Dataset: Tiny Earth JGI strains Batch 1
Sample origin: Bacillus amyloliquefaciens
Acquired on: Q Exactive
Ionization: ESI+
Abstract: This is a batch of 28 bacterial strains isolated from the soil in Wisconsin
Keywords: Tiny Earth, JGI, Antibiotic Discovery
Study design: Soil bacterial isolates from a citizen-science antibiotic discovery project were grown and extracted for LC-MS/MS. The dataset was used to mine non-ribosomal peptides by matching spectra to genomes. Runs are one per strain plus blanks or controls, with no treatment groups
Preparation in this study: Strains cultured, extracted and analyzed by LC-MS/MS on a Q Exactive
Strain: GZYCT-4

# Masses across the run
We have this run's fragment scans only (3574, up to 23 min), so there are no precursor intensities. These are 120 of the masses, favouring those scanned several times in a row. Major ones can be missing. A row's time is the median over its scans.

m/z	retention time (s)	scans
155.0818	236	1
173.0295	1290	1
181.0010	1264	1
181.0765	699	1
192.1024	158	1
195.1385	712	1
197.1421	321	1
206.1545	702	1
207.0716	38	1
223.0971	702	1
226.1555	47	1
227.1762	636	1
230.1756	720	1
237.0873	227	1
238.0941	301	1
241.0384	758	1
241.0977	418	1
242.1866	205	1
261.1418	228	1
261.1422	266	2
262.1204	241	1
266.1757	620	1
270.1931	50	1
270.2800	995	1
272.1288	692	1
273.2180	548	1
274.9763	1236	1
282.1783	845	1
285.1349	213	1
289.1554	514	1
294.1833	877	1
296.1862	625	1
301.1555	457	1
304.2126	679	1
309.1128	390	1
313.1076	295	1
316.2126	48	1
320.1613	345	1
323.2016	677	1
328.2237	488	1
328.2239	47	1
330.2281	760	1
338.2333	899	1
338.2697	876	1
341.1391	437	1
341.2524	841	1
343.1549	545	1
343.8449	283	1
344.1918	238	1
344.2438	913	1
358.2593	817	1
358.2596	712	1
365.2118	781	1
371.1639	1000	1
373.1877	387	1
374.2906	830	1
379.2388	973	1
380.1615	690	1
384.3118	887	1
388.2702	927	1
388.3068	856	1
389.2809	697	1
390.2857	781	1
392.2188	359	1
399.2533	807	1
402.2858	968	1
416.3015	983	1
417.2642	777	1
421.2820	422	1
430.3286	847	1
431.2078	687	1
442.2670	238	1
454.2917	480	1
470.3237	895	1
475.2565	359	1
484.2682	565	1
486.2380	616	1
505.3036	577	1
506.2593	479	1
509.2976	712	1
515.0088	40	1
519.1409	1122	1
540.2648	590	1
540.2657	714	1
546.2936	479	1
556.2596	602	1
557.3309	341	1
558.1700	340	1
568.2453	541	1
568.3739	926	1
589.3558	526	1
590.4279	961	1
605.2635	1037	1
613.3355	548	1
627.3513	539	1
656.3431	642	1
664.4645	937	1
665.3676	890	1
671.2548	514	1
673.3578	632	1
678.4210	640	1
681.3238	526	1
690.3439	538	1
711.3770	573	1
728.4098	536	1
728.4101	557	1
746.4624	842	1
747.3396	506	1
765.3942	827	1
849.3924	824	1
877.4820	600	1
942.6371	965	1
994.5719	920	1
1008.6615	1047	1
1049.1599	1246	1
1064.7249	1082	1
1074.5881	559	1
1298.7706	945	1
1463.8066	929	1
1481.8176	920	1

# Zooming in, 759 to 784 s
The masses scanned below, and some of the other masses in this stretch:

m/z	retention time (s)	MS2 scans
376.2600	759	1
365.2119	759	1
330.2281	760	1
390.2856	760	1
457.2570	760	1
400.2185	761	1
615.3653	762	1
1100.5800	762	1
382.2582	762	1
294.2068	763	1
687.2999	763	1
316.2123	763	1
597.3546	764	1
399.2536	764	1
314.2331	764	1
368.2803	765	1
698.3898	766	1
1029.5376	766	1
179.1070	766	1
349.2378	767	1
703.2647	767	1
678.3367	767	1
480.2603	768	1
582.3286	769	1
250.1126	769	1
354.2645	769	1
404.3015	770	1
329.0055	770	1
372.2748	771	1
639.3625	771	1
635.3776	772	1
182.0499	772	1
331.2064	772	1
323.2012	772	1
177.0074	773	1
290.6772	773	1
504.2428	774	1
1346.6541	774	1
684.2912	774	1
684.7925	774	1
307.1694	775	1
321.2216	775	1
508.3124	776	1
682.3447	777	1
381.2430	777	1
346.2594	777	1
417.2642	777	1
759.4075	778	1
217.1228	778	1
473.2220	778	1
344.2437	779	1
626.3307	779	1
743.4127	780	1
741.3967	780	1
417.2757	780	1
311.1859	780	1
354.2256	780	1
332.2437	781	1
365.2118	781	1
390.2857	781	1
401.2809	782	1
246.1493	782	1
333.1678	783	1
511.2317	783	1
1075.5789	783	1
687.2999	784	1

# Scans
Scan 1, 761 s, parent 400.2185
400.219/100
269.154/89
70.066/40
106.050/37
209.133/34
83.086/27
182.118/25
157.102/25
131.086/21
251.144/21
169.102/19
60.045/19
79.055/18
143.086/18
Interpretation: Low-mass fragments fit 169.102 C13H13+, 157.102 C12H13+, 143.086 C11H11+, 131.086 C10H11+, 106.050 C3H8NO3+, 83.086 C6H11+, 79.055 C6H7+. No formula scored well. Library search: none.

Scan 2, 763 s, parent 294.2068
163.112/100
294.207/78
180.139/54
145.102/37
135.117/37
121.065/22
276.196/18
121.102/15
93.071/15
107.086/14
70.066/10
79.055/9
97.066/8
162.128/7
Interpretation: Composition C17H28NO3+; not identified further. (p = 1.00).
Fragment ions:
294.207 = C17H28NO3+ precursor
276.196 = C17H26NO2+ (loss of H2O)
180.139 = C11H18NO+
163.112 = C11H15O+
162.128 = C11H16N+
145.102 = C11H13+
135.117 = C10H15+
121.102 = C9H13+
121.065 = C8H9O+
107.086 = C8H11+
97.066 = C6H9O+
93.071 = C7H9+
79.055 = C6H7+
70.066 = C4H8N+
Structure candidates for C17H27NO3 [M+H]+, most likely first:
CC(C=O)=CCC1CCC(NC(=O)C=CC(C)C)C(C)O1 0.10
none of these 0.90

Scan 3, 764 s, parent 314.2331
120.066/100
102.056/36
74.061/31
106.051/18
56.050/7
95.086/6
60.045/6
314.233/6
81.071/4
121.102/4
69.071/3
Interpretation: [M+H]+ of FA 13:1 amide of threonine, C17H31NO4; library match, given at the level the spectrum supports. Belongs to N-acyl amide.
Fragment ions:
314.233 = C17H32NO4+ precursor
121.102 = C9H13+
120.066 = C4H10NO3+
106.051 = C3H8NO3+
102.056 = C4H8NO2+
95.086 = C7H11+
81.071 = C6H9+
74.061 = C3H8NO+
69.071 = C5H9+
56.050 = C3H6N+

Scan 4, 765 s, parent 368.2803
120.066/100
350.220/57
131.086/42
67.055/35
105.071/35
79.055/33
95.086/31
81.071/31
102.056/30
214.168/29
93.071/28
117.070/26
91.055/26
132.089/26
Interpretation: Best ion formula, uncertain: C21H38NO4+. (p = 0.78).
Fragment ions:
131.086 = C10H11+
120.066 = C4H10NO3+
117.070 = C9H9+
105.071 = C8H9+
102.056 = C4H8NO2+
95.086 = C7H11+
93.071 = C7H9+
91.055 = C7H7+
81.071 = C6H9+
79.055 = C6H7+
67.055 = C5H7+

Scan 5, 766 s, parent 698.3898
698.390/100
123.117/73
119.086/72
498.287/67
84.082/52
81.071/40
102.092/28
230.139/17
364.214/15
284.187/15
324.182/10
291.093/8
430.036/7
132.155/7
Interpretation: Low-mass fragments fit 123.117 C9H15+, 119.086 C9H11+, 102.092 C5H12NO+, 84.082 C5H10N+, 81.071 C6H9+. Possible markers: 84.082 (lysine or pipecolate immonium). Candidate ion formulas, none certain: C37H57NNaO10+, score 0.23. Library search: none.

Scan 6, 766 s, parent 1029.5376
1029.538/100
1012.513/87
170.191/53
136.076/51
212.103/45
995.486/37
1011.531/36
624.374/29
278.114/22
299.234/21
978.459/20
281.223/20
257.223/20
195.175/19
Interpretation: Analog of Iturin A-4 (CC(C)CCCCCCCCCC1CC(=O)NC(CC(N)=O)C(=O)NC(Cc2ccc(O)cc2)C(=O)NC(CC(N)=O)C(=O)NC(CCC(N)=O)C(=O)N2CCCC2C(=O)NC(CC(N)=O)C(=O)NC(CO)C(=O)N1); mass difference -28.0313, -C2H4. Formula C47H72N12O14, [M+H]+. Likely change: C2H4 fewer (chain two carbons shorter). The formula is firmer than the structure.
Fragment ions:
1029.538 = C47H73N12O14+ precursor
1012.513 = C47H70N11O14+ (loss of NH3)
1011.531 = C47H71N12O13+ (loss of H2O)
299.234 = C16H31N2O3+
281.223 = C16H29N2O2+
278.114 = C13H16N3O4+
257.223 = C14H29N2O2+
212.103 = C9H14N3O3+
195.175 = C13H23O+
170.191 = C11H24N+
136.076 = C8H10NO+

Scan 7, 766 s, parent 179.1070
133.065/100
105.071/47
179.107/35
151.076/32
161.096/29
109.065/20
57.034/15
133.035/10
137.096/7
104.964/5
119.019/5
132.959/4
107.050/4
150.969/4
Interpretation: C11H15O2+; most likely C11H14O2 as [M+H]+. No structure assigned. (p = 0.97).
Fragment ions:
179.107 = C11H15O2+ precursor
161.096 = C11H13O+ (loss of H2O)
151.076 = C9H11O2+ (loss of C2H4)
137.096 = C9H13O+ (loss of C2H2O)
133.065 = C9H9O+ (loss of C2H6O)
109.065 = C7H9O+ (loss of C4H6O)
105.071 = C8H9+ (loss of C3H6O2)
57.034 = C3H5O+

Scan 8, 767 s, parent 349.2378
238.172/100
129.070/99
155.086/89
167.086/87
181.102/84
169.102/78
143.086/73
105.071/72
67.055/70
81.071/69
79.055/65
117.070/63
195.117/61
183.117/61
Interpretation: Composition C21H33O4+; not identified further. (p = 0.97).
Fragment ions:
238.172 = C18H22+•
183.117 = C14H15+
181.102 = C14H13+
169.102 = C13H13+
167.086 = C13H11+
155.086 = C12H11+
143.086 = C11H11+
129.070 = C10H9+
117.070 = C9H9+
105.071 = C8H9+
81.071 = C6H9+
79.055 = C6H7+
67.055 = C5H7+

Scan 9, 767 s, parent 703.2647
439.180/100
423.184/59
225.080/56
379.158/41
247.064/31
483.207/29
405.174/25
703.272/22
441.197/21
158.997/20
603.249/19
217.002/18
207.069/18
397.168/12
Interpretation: Formula only (level 4): C34H38ClF3N6O5, [M+H]+.

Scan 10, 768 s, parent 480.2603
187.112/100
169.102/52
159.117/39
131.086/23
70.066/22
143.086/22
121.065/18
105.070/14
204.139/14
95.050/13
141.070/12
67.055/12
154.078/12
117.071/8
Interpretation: Best ion formula, uncertain: C25H38NO8+. (p = 0.65).
Fragment ions:
204.139 = C13H18NO+
187.112 = C13H15O+
169.102 = C13H13+
159.117 = C12H15+
154.078 = C12H10+•
143.086 = C11H11+
141.070 = C11H9+
131.086 = C10H11+
121.065 = C8H9O+
117.071 = C9H9+
105.070 = C8H9+
95.050 = C6H7O+
70.066 = C4H8N+
67.055 = C5H7+

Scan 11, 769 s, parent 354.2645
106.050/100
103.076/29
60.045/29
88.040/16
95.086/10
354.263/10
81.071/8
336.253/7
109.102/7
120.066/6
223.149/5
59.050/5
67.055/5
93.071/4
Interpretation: Composition C20H36NO4+; not identified further. (p = 1.00). Likely class: Carboxylic acids and derivatives.
Fragment ions:
354.263 = C20H36NO4+ precursor
223.149 = C17H19+
120.066 = C4H10NO3+
109.102 = C8H13+
106.050 = C3H8NO3+
103.076 = C5H11O2+
95.086 = C7H11+
93.071 = C7H9+
88.040 = C3H6NO2+
81.071 = C6H9+
67.055 = C5H7+
60.045 = C2H6NO+
59.050 = C3H7O+

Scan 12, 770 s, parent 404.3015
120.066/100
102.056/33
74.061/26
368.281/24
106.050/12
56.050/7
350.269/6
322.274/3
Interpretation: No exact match. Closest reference: 3-hydroxyhexadecanoyl threonine, CCCCCCCCCCCCCC(O)CC(=O)NC(C(=O)O)C(C)O ([M+H]+ 374.2901), shifted by +30.0106 (+CH2O). Ion C21H42NO6+, neutral C21H41NO6. The scaffold is a hypothesis.
Fragment ions:
368.281 = C21H38NO4+ (loss of 2 H2O)
120.066 = C4H10NO3+
102.056 = C4H8NO2+
74.061 = C3H8NO+
56.050 = C3H6N+

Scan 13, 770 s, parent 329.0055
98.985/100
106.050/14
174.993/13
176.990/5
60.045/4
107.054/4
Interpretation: Low-mass fragments fit 106.050 C3H8NO3+. Candidate ion formulas, none certain: C6H11N4O8P2+, score 0.42. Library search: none.

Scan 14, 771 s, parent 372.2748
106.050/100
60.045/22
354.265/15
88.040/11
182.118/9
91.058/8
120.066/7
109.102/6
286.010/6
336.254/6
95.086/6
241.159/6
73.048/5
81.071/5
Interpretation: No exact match. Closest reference: 3-hydroxyhexadecanoyl serine, CCCCCCCCCCCCCC(O)CC(=O)NC(CO)C(=O)O ([M+H]+ 360.2744), shifted by +12.0000 (+C). Ion C20H38NO5+, neutral C20H37NO5. The link is tentative.
Fragment ions:
354.265 = C20H36NO4+ (loss of H2O)
109.102 = C8H13+
106.050 = C3H8NO3+
95.086 = C7H11+
88.040 = C3H6NO2+
81.071 = C6H9+
60.045 = C2H6NO+

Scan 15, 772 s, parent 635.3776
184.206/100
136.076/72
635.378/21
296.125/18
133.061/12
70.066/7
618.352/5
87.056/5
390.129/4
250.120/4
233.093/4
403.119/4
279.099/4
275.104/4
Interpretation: Low-mass fragments fit 136.076 C8H10NO+. Possible markers: 136.076 (tyrosine immonium). No formula scored well. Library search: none.

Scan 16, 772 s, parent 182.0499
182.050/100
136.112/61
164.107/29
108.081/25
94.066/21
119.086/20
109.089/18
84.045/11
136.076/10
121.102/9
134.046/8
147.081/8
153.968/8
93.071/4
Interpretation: Best ion formula, uncertain: C6H8N5S+. The call may need more than this one scan.

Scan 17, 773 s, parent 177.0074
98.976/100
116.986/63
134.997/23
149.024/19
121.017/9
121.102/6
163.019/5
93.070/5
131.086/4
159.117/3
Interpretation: Reads as calcium adduct ion (CaC4H9O5+). (p = 0.91)

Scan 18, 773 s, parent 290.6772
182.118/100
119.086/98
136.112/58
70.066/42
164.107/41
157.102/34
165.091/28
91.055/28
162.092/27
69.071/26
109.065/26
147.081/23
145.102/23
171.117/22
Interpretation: No formula scored well. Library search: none.

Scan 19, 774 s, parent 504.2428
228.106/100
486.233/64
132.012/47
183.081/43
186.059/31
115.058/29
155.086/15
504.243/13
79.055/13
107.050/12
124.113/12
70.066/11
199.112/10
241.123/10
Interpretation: Level 4: C27H38NO6S+.
Fragment ions:
504.243 = C27H38NO6S+ precursor
486.233 = C27H36NO5S+ (loss of H2O)
241.123 = C16H17O2+
228.106 = C11H18NO2S+
199.112 = C14H15O+
186.059 = C8H12NO2S+
183.081 = C13H11O+
155.086 = C12H11+
132.012 = C4H6NO2S+
124.113 = C8H14N+
115.058 = C6H11S+
107.050 = C7H7O+
79.055 = C6H7+
70.066 = C4H8N+

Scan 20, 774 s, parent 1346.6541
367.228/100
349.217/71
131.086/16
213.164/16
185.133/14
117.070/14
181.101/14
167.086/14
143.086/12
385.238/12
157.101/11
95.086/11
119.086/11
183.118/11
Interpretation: [2M+NH4]+ of C34H48O13; a weak lead is CC1CCCC=CC=CC(O)CC(O)CC=CC=CC(OC2OC(COC(=O)CCC(=O)O)C(O)C(O)C2O)CC=CC=CC(=O)O1 or something close to it. Another ion of the same compound would help confirm this. (p = 0.50).
Fragment ions:
385.238 = C24H33O4+
367.228 = C24H31O3+
349.217 = C24H29O2+
213.164 = C16H21+
185.133 = C14H17+
183.118 = C14H15+
181.101 = C14H13+
167.086 = C13H11+
157.101 = C12H13+
143.086 = C11H11+
131.086 = C10H11+
119.086 = C9H11+
117.070 = C9H9+
95.086 = C7H11+

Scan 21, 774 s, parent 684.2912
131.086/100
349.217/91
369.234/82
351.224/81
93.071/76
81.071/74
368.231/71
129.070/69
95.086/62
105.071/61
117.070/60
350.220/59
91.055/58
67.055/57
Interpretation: Low-mass fragments fit 131.086 C10H11+, 129.070 C10H9+, 117.070 C9H9+, 105.071 C8H9+, 95.086 C7H11+, 93.071 C7H9+, 91.055 C7H7+. Possible markers: 91.055 (benzyl or tropylium). No formula scored well. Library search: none.

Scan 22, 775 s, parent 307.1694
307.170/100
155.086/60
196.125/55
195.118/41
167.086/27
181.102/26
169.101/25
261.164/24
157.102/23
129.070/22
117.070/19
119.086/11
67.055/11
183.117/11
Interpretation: Composition C21H23O2+; not identified further. (p = 1.00).
Fragment ions:
307.170 = C21H23O2+ precursor
261.164 = C20H21+ (loss of CH2O2)
196.125 = C15H16+•
195.118 = C15H15+
183.117 = C14H15+
181.102 = C14H13+
169.101 = C13H13+
167.086 = C13H11+
157.102 = C12H13+
155.086 = C12H11+
129.070 = C10H9+
119.086 = C9H11+
117.070 = C9H9+
67.055 = C5H7+

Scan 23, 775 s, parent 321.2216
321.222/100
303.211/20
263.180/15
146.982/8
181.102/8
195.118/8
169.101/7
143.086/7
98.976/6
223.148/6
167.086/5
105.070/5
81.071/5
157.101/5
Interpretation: Best ion formula, uncertain: C23H29O+. A better scan would help confirm this. (p = 0.70).
Fragment ions:
321.222 = C23H29O+ precursor
263.180 = C20H23+ (loss of C3H6O)
223.148 = C17H19+ (loss of C6H10O)
195.118 = C15H15+
181.102 = C14H13+
169.101 = C13H13+
167.086 = C13H11+
157.101 = C12H13+
143.086 = C11H11+
105.070 = C8H9+
81.071 = C6H9+
Structure candidates for C23H28O [M+H]+, most likely first:
CC1=CC2=CC=C3C4=CCC5(C)CCC(=O)C45CCC3C2(C)CC1 0.09
CC1=CC2=CCC3=C(CCC45C(=O)CCC4(C)CC=C35)C2(C)CC1 0.08
C#CC1CCC2(C)C(=CCC3C4CCC(=O)C4(C)CCC32)C1C#C 0.07
none of these 0.76

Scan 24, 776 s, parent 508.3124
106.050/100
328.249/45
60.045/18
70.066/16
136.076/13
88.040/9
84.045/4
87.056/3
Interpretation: Best ion formula, uncertain: C24H46NO10+. Another ion of the same compound would help confirm this. (p = 0.73).
Fragment ions:
328.249 = C18H34NO4+
136.076 = C8H10NO+
106.050 = C3H8NO3+
88.040 = C3H6NO2+
70.066 = C4H8N+
60.045 = C2H6NO+

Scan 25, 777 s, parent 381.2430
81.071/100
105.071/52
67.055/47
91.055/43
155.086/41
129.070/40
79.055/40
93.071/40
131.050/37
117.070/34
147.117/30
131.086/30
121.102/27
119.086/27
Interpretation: Composition C25H33O3+; not identified further. (p = 1.00).
Fragment ions:
155.086 = C12H11+
147.117 = C11H15+
131.086 = C10H11+
131.050 = C9H7O+
129.070 = C10H9+
121.102 = C9H13+
119.086 = C9H11+
117.070 = C9H9+
105.071 = C8H9+
93.071 = C7H9+
91.055 = C7H7+
81.071 = C6H9+
79.055 = C6H7+
67.055 = C5H7+

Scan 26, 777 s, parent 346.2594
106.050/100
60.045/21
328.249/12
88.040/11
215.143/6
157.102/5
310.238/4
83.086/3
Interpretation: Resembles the [M+H]+ spectrum of 3-hydroxyhexadecanoyl serine (CCCCCCCCCCCCCC(O)CC(=O)NC(CO)C(=O)O, m/z 360.2744); the precursor differs by -CH2. Ion C18H36NO5+, neutral C18H35NO5. Most simply one CH2 fewer (demethylated form or lower homolog), position undetermined. The link is tentative.
Fragment ions:
328.249 = C18H34NO4+ (loss of H2O)
106.050 = C3H8NO3+
88.040 = C3H6NO2+
83.086 = C6H11+
60.045 = C2H6NO+

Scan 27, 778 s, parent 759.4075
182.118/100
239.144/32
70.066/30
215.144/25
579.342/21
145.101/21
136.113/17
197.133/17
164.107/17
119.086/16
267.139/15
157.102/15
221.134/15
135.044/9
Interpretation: Low-mass fragments fit 164.107 C10H14NO+, 157.102 C12H13+, 145.101 C11H13+, 136.113 C9H14N+, 119.086 C9H11+. No formula scored well. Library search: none.

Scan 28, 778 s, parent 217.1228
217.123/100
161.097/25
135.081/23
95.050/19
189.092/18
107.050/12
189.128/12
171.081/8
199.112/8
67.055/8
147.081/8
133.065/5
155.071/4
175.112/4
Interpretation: Composition C14H17O2+; not identified further. (p = 0.99).
Fragment ions:
217.123 = C14H17O2+ precursor
199.112 = C14H15O+ (loss of H2O)
189.128 = C13H17O+ (loss of CO)
189.092 = C12H13O2+ (loss of C2H4)
175.112 = C12H15O+ (loss of C2H2O)
171.081 = C12H11O+ (loss of C2H6O)
161.097 = C11H13O+ (loss of C3H4O)
147.081 = C10H11O+ (loss of C4H6O)
135.081 = C9H11O+ (loss of C5H6O)
133.065 = C9H9O+ (loss of C5H8O)
107.050 = C7H7O+
95.050 = C6H7O+
67.055 = C5H7+

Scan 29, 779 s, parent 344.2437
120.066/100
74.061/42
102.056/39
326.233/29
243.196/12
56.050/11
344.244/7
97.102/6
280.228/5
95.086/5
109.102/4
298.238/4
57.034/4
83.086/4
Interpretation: C18H34NO5+; most likely C18H33NO5 as [M+H]+. No structure assigned. (p = 0.97).
Fragment ions:
344.244 = C18H34NO5+ precursor
326.233 = C18H32NO4+ (loss of H2O)
298.238 = C17H32NO3+ (loss of CH2O2)
280.228 = C17H30NO2+ (loss of CH2O2 + H2O)
243.196 = C14H27O3+
120.066 = C4H10NO3+
109.102 = C8H13+
102.056 = C4H8NO2+
97.102 = C7H13+
95.086 = C7H11+
83.086 = C6H11+
74.061 = C3H8NO+
57.034 = C3H5O+
56.050 = C3H6N+
Structure candidates for C18H33NO5 [M+H]+, most likely first:
4-hydroxy-2-(13-oxotetradecanoylamino)butanoic acid, CC(=O)CCCCCCCCCCCC(=O)NC(CCO)C(=O)O 0.21
none of these 0.79

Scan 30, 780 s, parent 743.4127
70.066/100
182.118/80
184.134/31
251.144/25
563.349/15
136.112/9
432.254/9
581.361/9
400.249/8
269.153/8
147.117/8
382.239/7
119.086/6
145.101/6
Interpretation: [M+H]+ of C40H58N2O11; a weak lead is CC(C=CC=CC=CCNC(=O)C(CC(C)C)OC1OC(CO)C(O)C(O)C1O)=CC=CC=C(C)C(O)CC(=O)NC(C)=CC=CC=CC(C)C(=O)O or something close to it. (p = 0.51).
Fragment ions:
581.361 = C34H49N2O6+
563.349 = C34H47N2O5+
432.254 = C28H34NO3+
400.249 = C24H34NO4+
382.239 = C24H32NO3+
251.144 = C18H19O+
184.134 = C10H18NO2+
182.118 = C10H16NO2+
147.117 = C11H15+
145.101 = C11H13+
136.112 = C9H14N+
119.086 = C9H11+
70.066 = C4H8N+
Structure candidates for C40H58N2O11 [M+H]+, most likely first:
CC(C=CC=CC=CCNC(=O)C(CC(C)C)OC1OC(CO)C(O)C(O)C1O)=CC=CC=C(C)C(O)CC(=O)NC(C)=CC=CC=CC(C)C(=O)O 0.25
CC(C=CC=CC=CCNC(=O)C(O)CC(C)C)=CC=CC=C(C)C(O)CC(=O)NC(C)=CC=CC=CC(C)C(=O)OC1OC(CO)C(O)C(O)C1O 0.03
none of these 0.72

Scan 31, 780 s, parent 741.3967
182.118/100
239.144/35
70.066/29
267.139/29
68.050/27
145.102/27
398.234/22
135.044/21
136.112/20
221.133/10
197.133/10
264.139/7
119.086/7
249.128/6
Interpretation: Low-mass fragments fit 145.102 C11H13+, 136.112 C9H14N+, 119.086 C9H11+. Candidate ion formulas, none certain: C40H57N2O11+, score 0.09. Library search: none.

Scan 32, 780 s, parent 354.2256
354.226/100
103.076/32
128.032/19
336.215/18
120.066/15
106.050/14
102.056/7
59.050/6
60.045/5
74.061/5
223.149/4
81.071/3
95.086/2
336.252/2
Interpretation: Neutral losses: H2O to 336.215. Low-mass fragments fit 120.066 C4H10NO3+, 106.050 C3H8NO3+, 103.076 C5H11O2+, 102.056 C4H8NO2+, 95.086 C7H11+, 81.071 C6H9+. Candidate ion formulas, none certain: C17H31F3NO3+, score 0.22. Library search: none.

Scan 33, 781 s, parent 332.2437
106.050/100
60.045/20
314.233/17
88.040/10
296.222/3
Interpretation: C17H34NO5+; most likely C17H33NO5 as [M+H]+. No structure assigned. (p = 0.98).
Fragment ions:
314.233 = C17H32NO4+ (loss of H2O)
106.050 = C3H8NO3+
88.040 = C3H6NO2+
60.045 = C2H6NO+

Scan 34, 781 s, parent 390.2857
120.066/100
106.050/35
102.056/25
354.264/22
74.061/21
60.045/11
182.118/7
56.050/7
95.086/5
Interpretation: C20H40NO6+; most likely C20H39NO6 as [M+H]+. No structure assigned. (p = 0.93).
Fragment ions:
354.264 = C20H36NO4+ (loss of 2 H2O)
182.118 = C10H16NO2+
120.066 = C4H10NO3+
106.050 = C3H8NO3+
102.056 = C4H8NO2+
95.086 = C7H11+
74.061 = C3H8NO+
60.045 = C2H6NO+
56.050 = C3H6N+

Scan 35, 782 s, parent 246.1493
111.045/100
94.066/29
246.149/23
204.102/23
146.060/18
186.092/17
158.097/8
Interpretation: C15H20NO2+; most likely C15H19NO2 as [M+H]+. No structure assigned. (p = 0.82).
Fragment ions:
246.149 = C15H20NO2+ precursor
204.102 = C12H14NO2+ (loss of C3H6)
186.092 = C12H12NO+ (loss of C3H8O)
158.097 = C11H12N+ (loss of C4H8O2)
146.060 = C9H8NO+
111.045 = C6H7O2+
94.066 = C6H8N+

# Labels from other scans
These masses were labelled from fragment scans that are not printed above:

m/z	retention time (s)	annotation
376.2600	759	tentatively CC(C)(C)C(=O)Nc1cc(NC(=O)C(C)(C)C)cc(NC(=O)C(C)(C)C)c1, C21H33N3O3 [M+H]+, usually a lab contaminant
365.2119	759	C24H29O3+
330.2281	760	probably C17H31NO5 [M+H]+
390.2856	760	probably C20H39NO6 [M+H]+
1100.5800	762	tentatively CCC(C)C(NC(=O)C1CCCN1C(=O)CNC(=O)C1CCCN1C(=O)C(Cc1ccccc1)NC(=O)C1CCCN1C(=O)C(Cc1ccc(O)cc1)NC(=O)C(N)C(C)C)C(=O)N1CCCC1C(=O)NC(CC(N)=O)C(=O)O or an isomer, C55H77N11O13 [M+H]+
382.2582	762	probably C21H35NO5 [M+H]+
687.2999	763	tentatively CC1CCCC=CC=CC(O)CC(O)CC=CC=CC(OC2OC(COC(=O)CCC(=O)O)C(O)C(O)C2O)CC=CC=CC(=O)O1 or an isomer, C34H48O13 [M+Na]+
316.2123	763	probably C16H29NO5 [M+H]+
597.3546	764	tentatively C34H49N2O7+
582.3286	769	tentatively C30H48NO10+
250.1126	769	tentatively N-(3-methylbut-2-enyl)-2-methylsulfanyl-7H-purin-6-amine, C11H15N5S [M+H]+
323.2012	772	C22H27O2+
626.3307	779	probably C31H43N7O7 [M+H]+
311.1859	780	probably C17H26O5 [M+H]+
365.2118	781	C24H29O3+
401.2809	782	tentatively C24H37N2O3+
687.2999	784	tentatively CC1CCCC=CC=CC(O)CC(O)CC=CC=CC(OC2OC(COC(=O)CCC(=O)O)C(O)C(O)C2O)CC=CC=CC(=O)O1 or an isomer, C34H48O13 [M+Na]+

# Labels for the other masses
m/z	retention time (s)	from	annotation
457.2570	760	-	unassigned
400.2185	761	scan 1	unassigned
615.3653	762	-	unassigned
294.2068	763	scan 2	C17H28NO3+
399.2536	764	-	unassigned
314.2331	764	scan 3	putatively FA 13:1 amide of threonine, C17H31NO4 [M+H]+
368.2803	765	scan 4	tentatively C21H38NO4+
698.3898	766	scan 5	unassigned
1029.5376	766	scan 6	probably C47H72N12O14 [M+H]+
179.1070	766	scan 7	probably C11H14O2 [M+H]+
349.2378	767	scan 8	C21H33O4+
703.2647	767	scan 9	probably C34H38ClF3N6O5 [M+H]+
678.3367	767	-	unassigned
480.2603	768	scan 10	tentatively C25H38NO8+
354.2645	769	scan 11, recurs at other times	C20H36NO4+ (perhaps background, or a peak's tail)
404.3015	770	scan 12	probably C21H41NO6 [M+H]+
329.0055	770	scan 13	unassigned
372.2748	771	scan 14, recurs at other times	probably C20H37NO5 [M+H]+ (perhaps background, or a peak's tail)
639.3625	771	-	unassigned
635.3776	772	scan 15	unassigned
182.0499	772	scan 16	tentatively C6H8N5S+
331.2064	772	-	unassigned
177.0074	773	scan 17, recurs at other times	probably a calcium adduct ion (perhaps background, or a peak's tail)
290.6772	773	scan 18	unassigned
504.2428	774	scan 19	C27H38NO6S+
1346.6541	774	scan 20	tentatively CC1CCCC=CC=CC(O)CC(O)CC=CC=CC(OC2OC(COC(=O)CCC(=O)O)C(O)C(O)C2O)CC=CC=CC(=O)O1 or an isomer, C34H48O13 [2M+NH4]+
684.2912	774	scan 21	unassigned
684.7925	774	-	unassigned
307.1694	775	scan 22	C21H23O2+
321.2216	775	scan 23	tentatively C23H29O+
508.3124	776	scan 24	tentatively C24H46NO10+
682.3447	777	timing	probably [M+NH4]+ of the molecule that gives 1346.6541 (C34H48O13)
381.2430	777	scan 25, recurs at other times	C25H33O3+ (perhaps background, or a peak's tail)
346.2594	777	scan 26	probably C18H35NO5 [M+H]+
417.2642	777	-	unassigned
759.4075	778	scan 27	unassigned
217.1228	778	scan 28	C14H17O2+
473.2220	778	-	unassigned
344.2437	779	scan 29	probably C18H33NO5 [M+H]+
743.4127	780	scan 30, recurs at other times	tentatively CC(C=CC=CC=CCNC(=O)C(CC(C)C)OC1OC(CO)C(O)C(O)C1O)=CC=CC=C(C)C(O)CC(=O)NC(C)=CC=CC=CC(C)C(=O)O or an isomer, C40H58N2O11 [M+H]+ (perhaps background, or a peak's tail)
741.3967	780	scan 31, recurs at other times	unassigned (perhaps background, or a peak's tail)
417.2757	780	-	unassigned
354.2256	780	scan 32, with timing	probably [M+Na]+ of the molecule that gives 332.2437 (C17H33NO5)
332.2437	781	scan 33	probably C17H33NO5 [M+H]+
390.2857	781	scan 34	probably C20H39NO6 [M+H]+
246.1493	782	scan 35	probably C15H19NO2 [M+H]+
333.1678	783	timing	probably [M+Na]+ of the molecule that gives 311.1859 (C17H26O5)
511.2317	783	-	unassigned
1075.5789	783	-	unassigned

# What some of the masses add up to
- At 774 s, 2 masses probably come from one molecule, tentatively CC1CCCC=CC=CC(O)CC(O)CC=CC=CC(OC2OC(COC(=O)CCC(=O)O)C(O)C(O)C2O)CC=CC=CC(=O)O1 or an isomer (C34H48O13): 1346.6541 [2M+NH4]+ and 682.3447 [M+NH4]+.
- At 780 s, 2 masses probably come from one molecule, C17H26O5: 311.1859 [M+H]+ and 333.1678 [M+Na]+.
- At 781 s, 2 masses probably come from one molecule, C17H33NO5: 332.2437 [M+H]+ and 354.2256 [M+Na]+.